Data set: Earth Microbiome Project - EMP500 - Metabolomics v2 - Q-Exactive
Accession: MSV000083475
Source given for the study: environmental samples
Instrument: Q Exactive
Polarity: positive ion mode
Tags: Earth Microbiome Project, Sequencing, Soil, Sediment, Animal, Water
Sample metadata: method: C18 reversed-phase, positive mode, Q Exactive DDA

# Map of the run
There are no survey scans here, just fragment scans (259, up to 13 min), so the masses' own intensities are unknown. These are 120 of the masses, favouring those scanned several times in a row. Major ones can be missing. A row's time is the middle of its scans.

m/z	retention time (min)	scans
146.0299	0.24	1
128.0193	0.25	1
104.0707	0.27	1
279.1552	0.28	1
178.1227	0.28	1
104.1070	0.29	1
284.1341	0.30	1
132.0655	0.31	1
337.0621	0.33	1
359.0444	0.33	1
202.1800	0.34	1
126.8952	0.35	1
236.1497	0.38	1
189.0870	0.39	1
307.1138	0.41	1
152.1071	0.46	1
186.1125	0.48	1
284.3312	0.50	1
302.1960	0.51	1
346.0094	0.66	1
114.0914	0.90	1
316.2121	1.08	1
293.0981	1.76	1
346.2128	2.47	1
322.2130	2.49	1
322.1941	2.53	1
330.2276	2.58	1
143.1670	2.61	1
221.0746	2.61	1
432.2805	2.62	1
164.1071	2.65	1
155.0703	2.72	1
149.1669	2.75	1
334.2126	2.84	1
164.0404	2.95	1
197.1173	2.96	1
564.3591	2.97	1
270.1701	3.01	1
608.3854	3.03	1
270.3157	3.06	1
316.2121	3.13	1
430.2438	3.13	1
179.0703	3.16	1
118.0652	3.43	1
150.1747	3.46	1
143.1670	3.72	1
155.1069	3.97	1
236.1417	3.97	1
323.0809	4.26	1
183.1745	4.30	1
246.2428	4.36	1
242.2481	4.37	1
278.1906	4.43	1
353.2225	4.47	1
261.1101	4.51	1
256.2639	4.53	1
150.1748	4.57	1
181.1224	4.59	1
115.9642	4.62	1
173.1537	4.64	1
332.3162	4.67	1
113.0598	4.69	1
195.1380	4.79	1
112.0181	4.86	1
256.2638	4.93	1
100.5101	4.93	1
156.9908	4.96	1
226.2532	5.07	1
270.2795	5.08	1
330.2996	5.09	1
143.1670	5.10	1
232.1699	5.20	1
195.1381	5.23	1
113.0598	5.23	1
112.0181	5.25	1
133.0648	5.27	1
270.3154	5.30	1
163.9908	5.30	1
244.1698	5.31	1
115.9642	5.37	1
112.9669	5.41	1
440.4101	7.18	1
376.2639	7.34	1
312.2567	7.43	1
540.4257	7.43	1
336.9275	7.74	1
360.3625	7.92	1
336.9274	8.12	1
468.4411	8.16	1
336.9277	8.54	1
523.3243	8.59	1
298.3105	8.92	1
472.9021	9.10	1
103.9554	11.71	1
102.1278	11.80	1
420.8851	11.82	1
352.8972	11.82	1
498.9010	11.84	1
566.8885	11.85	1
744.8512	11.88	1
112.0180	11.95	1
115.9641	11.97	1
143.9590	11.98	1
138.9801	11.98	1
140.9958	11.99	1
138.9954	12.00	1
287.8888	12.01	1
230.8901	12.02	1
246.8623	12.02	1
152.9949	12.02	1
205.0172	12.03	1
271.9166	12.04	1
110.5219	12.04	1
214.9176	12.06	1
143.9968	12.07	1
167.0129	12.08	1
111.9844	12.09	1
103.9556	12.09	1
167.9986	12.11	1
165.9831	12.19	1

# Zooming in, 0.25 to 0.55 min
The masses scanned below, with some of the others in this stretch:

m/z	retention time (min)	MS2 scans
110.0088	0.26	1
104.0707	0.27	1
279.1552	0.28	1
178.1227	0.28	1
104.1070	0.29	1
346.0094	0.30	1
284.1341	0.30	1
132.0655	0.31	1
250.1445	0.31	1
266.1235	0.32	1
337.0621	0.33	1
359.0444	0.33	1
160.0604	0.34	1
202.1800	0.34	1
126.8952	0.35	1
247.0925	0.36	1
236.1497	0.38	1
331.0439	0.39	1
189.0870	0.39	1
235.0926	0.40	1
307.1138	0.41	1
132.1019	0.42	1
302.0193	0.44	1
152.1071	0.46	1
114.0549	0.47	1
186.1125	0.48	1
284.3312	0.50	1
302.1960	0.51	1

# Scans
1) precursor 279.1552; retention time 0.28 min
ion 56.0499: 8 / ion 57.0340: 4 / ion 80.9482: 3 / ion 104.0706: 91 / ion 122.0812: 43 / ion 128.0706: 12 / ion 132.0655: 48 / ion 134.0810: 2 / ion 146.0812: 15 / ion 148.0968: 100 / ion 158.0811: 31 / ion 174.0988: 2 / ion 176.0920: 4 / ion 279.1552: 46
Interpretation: Fragments: 148.0968 C6H14NO3+, 132.0655 C5H10NO3+, 122.0812 C4H12NO3+, 104.0706 C4H10NO2+. C11H23N2O6+; most likely C11H22N2O6 as [M+H]+. No structure assigned. (p = 0.76)

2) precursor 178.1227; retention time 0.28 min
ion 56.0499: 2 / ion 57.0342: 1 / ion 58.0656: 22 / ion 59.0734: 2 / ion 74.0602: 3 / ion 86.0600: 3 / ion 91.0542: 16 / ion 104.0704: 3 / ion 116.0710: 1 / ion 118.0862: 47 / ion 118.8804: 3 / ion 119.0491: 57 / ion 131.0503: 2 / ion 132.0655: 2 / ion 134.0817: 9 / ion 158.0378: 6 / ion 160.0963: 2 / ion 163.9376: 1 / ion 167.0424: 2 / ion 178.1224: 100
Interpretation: Losses from the precursor: C3H9N to 119.0491. Tentative composition C11H16NO+. (p = 0.84).
Possible structures for C11H16NO [M]+ (probability): trimethyl(phenacyl)azanium, C[N+](C)(C)CC(=O)c1ccccc1, p=0.34; (2-formylphenyl)methyl-trimethylazanium, C[N+](C)(C)Cc1ccccc1C=O, p=0.10; not listed, p=0.56

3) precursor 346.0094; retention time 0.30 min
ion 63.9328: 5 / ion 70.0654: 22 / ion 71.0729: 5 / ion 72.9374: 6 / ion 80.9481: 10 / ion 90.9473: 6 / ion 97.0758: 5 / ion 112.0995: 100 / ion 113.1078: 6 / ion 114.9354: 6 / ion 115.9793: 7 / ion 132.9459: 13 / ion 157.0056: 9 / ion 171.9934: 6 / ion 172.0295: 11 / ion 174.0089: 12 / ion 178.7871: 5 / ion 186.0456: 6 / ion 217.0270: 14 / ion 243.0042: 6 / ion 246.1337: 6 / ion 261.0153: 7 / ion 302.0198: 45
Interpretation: Losses from the precursor: CO2 to 302.0198. Fragments with one fitting formula: 113.1078 C6H13N2+, 97.0758 C5H9N2+, 70.0654 C4H8N+.

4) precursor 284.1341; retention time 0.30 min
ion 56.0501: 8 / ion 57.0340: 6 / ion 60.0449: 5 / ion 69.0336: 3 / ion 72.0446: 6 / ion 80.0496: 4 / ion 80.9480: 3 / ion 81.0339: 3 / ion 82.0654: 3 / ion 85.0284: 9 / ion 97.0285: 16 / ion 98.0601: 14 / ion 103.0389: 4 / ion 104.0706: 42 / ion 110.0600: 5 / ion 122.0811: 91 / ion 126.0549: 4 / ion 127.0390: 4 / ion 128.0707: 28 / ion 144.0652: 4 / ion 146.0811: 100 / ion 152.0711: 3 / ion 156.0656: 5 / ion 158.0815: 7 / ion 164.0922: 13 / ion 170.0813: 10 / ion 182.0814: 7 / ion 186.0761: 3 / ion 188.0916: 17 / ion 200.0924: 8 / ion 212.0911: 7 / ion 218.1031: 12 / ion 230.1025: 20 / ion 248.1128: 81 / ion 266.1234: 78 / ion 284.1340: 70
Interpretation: Assigned ions: 146.0811 C6H12NO3+, 122.0811 C4H12NO3+. C10H21NO8, [M+H]+: O=CC(NCC(O)C(O)CO)C(O)C(O)C(O)CO or an isomer (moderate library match).

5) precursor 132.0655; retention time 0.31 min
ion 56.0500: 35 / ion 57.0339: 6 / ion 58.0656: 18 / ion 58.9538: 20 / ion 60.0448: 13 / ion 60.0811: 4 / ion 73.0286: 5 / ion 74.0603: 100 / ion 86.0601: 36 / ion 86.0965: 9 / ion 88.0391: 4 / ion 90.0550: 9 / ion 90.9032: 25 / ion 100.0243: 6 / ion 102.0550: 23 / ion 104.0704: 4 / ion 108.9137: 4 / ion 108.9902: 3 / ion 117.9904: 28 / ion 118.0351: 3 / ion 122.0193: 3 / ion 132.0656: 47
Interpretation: Composition C5H10NO3+; not identified further. (p = 0.98)

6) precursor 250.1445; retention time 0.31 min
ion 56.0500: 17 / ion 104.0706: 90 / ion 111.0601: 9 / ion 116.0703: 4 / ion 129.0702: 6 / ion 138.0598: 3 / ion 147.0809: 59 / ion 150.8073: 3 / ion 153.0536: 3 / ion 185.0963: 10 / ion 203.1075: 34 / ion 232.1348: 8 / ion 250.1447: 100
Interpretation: Candidate ion formulas, none certain: C14H20NO3+, score 0.83. The first would be C14H19NO3 as [M+H]+. Under C14H20NO3+: assigned ions: 203.1075 C13H15O2+, 147.0809 C10H11O+, 104.0706 C4H10NO2+.

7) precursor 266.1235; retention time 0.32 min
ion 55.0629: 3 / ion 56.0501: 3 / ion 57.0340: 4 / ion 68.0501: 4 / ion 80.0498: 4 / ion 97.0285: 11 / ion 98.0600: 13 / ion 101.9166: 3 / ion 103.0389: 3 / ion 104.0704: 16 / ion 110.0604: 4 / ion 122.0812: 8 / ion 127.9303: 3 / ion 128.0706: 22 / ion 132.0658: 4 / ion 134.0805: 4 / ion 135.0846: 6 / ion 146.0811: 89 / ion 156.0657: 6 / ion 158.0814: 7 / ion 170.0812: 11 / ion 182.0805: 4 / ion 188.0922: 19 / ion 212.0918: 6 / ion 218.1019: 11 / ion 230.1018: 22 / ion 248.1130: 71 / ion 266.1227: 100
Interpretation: Elutes with scan 4, and the two masses fit one molecule, C10H21NO8, as [M+H]+ there and [M+H-H2O]+ here. The ion is then C10H20NO7+.

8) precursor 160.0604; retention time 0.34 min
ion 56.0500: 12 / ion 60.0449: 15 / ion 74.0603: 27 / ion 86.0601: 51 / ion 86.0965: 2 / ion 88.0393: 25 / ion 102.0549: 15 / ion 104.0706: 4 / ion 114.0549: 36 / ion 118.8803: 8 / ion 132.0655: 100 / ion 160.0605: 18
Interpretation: Peaks explained: 132.0655 C5H10NO3+, 114.0549 C5H8NO2+, 102.0549 C4H8NO2+, 88.0393 C3H6NO2+, 86.0601 C4H8NO+, 74.0603 C3H8NO+. Composition C6H10NO4+; not identified further. (p = 1.00) Likely class: Carboxylic acids and derivatives. Possibly formed in the source.

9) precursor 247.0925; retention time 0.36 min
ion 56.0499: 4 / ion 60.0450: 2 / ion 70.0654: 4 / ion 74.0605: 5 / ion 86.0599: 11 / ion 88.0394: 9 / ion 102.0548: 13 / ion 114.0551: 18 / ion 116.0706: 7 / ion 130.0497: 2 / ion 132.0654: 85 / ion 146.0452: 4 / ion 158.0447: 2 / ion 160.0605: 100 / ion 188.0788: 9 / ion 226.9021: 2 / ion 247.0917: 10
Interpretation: Composition C9H15N2O6+; not identified further. (p = 1.00).
Possible structures (probability): O=C(O)CN(CO)CCN(CC(=O)O)CC(=O)O as [M+H-H2O]+, p=0.17; C=[N+](CCN(CC(=O)O)CC(=O)O)CC(=O)O as [M]+, p=0.06; not listed, p=0.77

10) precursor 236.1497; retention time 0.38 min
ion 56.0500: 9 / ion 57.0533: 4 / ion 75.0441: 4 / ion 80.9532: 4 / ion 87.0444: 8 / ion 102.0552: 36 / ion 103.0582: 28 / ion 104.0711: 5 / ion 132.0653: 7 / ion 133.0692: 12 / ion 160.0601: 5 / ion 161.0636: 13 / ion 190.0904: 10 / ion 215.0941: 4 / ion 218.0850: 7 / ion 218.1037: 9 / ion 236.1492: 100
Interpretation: Tentative composition C10H22NO5+. This scan alone may not settle the call.

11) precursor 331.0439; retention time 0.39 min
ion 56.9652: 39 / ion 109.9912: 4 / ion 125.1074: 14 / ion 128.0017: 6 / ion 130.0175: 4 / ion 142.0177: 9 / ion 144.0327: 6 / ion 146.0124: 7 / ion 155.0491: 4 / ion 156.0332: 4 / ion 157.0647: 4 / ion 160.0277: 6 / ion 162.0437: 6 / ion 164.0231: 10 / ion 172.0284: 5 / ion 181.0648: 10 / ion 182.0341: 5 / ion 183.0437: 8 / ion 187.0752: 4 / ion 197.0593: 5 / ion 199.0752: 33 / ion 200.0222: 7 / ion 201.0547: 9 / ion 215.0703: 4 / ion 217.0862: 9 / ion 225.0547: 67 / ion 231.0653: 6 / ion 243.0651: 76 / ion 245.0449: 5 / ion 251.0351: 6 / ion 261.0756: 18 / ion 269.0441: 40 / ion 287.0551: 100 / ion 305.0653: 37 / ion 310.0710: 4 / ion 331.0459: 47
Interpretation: Losses from the precursor: CO2 to 287.0551. Fragments with one fitting formula: 125.1074 C7H13N2+. Candidate ion formulas, none certain: C11H12ClN4O6+, score 0.10.

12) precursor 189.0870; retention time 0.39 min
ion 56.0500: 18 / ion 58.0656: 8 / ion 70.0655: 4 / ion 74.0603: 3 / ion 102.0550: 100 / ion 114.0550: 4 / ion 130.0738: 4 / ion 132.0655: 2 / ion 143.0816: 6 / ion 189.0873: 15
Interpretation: Composition C7H13N2O4+; not identified further. Possibly formed in the source. (p = 1.00)

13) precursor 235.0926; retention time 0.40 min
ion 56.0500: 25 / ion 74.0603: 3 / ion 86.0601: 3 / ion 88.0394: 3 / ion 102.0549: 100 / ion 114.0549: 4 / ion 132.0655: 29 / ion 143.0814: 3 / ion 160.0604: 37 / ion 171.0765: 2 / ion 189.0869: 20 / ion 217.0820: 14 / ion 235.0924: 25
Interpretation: Losses from the precursor: H2O to 217.0820, CH2O2 to 189.0869, C2H5NO2 to 160.0604. Assigned product ions: 160.0604 C6H10NO4+, 132.0655 C5H10NO3+, 102.0549 C4H8NO2+. Likely Ethylenediaminetriacetic acid, O=C(O)CNCCN(CC(=O)O)CC(=O)O (C8H14N2O6, [M+H]+). (p = 0.71).
Possible structures for C8H14N2O6 [M+H]+ (probability): Ethylenediaminetriacetic acid, O=C(O)CNCCN(CC(=O)O)CC(=O)O, p=0.71; not listed, p=0.29

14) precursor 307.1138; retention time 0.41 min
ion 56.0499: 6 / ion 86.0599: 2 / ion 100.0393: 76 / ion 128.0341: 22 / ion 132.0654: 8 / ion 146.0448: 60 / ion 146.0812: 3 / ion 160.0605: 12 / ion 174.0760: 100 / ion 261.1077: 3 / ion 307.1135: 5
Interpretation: Fragment formulas: 174.0760 C7H12NO4+, 146.0448 C5H8NO4+, 100.0393 C4H6NO2+. C11H19N2O8+; most likely C11H18N2O8 as [M+H]+. No structure assigned. (p = 1.00) Likely class: Carboxylic acids and derivatives.

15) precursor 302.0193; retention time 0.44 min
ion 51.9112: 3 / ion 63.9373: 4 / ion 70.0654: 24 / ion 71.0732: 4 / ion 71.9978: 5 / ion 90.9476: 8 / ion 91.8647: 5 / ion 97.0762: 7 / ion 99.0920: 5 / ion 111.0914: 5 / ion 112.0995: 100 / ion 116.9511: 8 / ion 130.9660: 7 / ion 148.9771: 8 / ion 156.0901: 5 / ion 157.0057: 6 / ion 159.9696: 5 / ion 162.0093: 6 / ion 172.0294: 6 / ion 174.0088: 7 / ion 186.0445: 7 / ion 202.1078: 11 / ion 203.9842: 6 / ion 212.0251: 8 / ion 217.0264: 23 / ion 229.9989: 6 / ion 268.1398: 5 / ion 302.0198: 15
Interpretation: Fragments with one fitting formula: 99.0920 C5H11N2+, 97.0762 C5H9N2+, 70.0654 C4H8N+.

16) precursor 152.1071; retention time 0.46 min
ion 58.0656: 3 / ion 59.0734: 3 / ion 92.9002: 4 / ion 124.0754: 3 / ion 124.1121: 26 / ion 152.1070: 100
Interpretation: Losses from the precursor: CO to 124.1121, C2H4 to 124.0754. Fragment formulas: 124.1121 C8H14N+, 124.0754 C7H10NO+, 58.0656 C3H8N+. C9H14NO+; most likely C9H13NO as [M+H]+. No structure assigned. (p = 0.80).
Possible structures for C9H13NO [M+H]+ (probability): 2-azaspiro[4.5]dec-3-en-1-one, O=C1NC=CC12CCCCC2, p=0.12; N-[(3E,5Z)-hepta-1,3,5-trien-3-yl]-N-methylformamide, C=CC(=CC=CC)N(C)C=O, p=0.07; N-[(3E,5Z)-hepta-1,3,5-trien-4-yl]-N-methylformamide, C=CC=C(C=CC)N(C)C=O, p=0.03; not listed, p=0.78

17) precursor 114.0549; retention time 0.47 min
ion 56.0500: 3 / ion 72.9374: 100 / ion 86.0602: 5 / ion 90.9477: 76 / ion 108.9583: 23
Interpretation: Tentative composition C5H8NO2+. Some main peaks are unassigned, so the spectrum may be mixed.

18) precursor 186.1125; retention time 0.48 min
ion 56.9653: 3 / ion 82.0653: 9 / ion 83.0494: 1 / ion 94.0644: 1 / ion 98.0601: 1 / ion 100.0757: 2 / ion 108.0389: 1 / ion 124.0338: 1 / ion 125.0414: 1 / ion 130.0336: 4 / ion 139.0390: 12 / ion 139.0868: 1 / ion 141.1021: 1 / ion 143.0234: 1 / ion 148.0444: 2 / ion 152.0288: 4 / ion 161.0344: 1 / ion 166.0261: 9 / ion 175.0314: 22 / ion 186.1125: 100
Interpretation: Composition C9H16NO3+; not identified further. This scan alone may not settle the call.

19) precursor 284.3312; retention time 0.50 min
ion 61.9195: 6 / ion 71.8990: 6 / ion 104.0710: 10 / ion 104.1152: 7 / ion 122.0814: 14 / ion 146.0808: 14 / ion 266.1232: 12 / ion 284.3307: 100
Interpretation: Tentative composition C19H42N+.

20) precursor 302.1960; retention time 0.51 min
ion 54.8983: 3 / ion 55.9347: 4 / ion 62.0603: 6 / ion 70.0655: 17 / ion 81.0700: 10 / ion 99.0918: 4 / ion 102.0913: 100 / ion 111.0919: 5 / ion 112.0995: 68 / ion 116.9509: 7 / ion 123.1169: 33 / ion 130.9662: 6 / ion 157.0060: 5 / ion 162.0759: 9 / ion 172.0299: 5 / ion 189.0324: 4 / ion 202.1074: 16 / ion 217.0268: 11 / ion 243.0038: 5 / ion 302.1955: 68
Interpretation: Tentative composition C15H28NO5+. (p = 0.66).
Possible structures for C15H27NO5 [M+H]+ (probability): CC1(C)CC(OC(=O)CCC(=O)O)CC(C)(C)N1CCO, p=0.15; CC1(C)CC(O)CC(C)(C)N1CCOC(=O)CCC(=O)O, p=0.04; not listed, p=0.81

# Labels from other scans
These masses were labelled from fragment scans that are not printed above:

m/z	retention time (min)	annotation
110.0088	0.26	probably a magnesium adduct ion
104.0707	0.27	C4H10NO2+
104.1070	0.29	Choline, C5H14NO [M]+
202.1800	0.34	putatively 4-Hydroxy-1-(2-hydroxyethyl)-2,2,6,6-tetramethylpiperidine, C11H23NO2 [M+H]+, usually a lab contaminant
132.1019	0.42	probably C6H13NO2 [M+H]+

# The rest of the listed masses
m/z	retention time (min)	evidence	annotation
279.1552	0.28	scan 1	probably C11H22N2O6 [M+H]+
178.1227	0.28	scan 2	tentatively C11H16NO+
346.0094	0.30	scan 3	unknown
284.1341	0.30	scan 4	tentatively O=CC(NCC(O)C(O)CO)C(O)C(O)C(O)CO or an isomer, C10H21NO8 [M+H]+
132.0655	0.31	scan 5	C5H10NO3+
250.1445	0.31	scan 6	unknown
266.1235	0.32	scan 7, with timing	probably [M+H-H2O]+ of the molecule that gives 284.1341 (tentatively O=CC(NCC(O)C(O)CO)C(O)C(O)C(O)CO or an isomer)
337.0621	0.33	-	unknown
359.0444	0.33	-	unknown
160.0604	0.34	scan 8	C6H10NO4+
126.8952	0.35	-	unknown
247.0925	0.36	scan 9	C9H15N2O6+
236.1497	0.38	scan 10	tentatively C10H22NO5+
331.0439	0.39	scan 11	unknown
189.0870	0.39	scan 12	C7H13N2O4+
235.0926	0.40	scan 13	likely Ethylenediaminetriacetic acid, C8H14N2O6 [M+H]+
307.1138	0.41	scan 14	probably C11H18N2O8 [M+H]+
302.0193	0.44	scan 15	unknown
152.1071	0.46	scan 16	probably C9H13NO [M+H]+
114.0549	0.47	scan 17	tentatively C5H8NO2+ (the spectrum may be mixed)
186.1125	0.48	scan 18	probably C9H16NO3+
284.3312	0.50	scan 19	tentatively C19H42N+
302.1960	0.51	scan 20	tentatively C15H28NO5+

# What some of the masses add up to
- At 0.30 min, 2 masses probably come from one molecule, tentatively O=CC(NCC(O)C(O)CO)C(O)C(O)C(O)CO or an isomer (C10H21NO8): 284.1341 [M+H]+ and 266.1235 [M+H-H2O]+.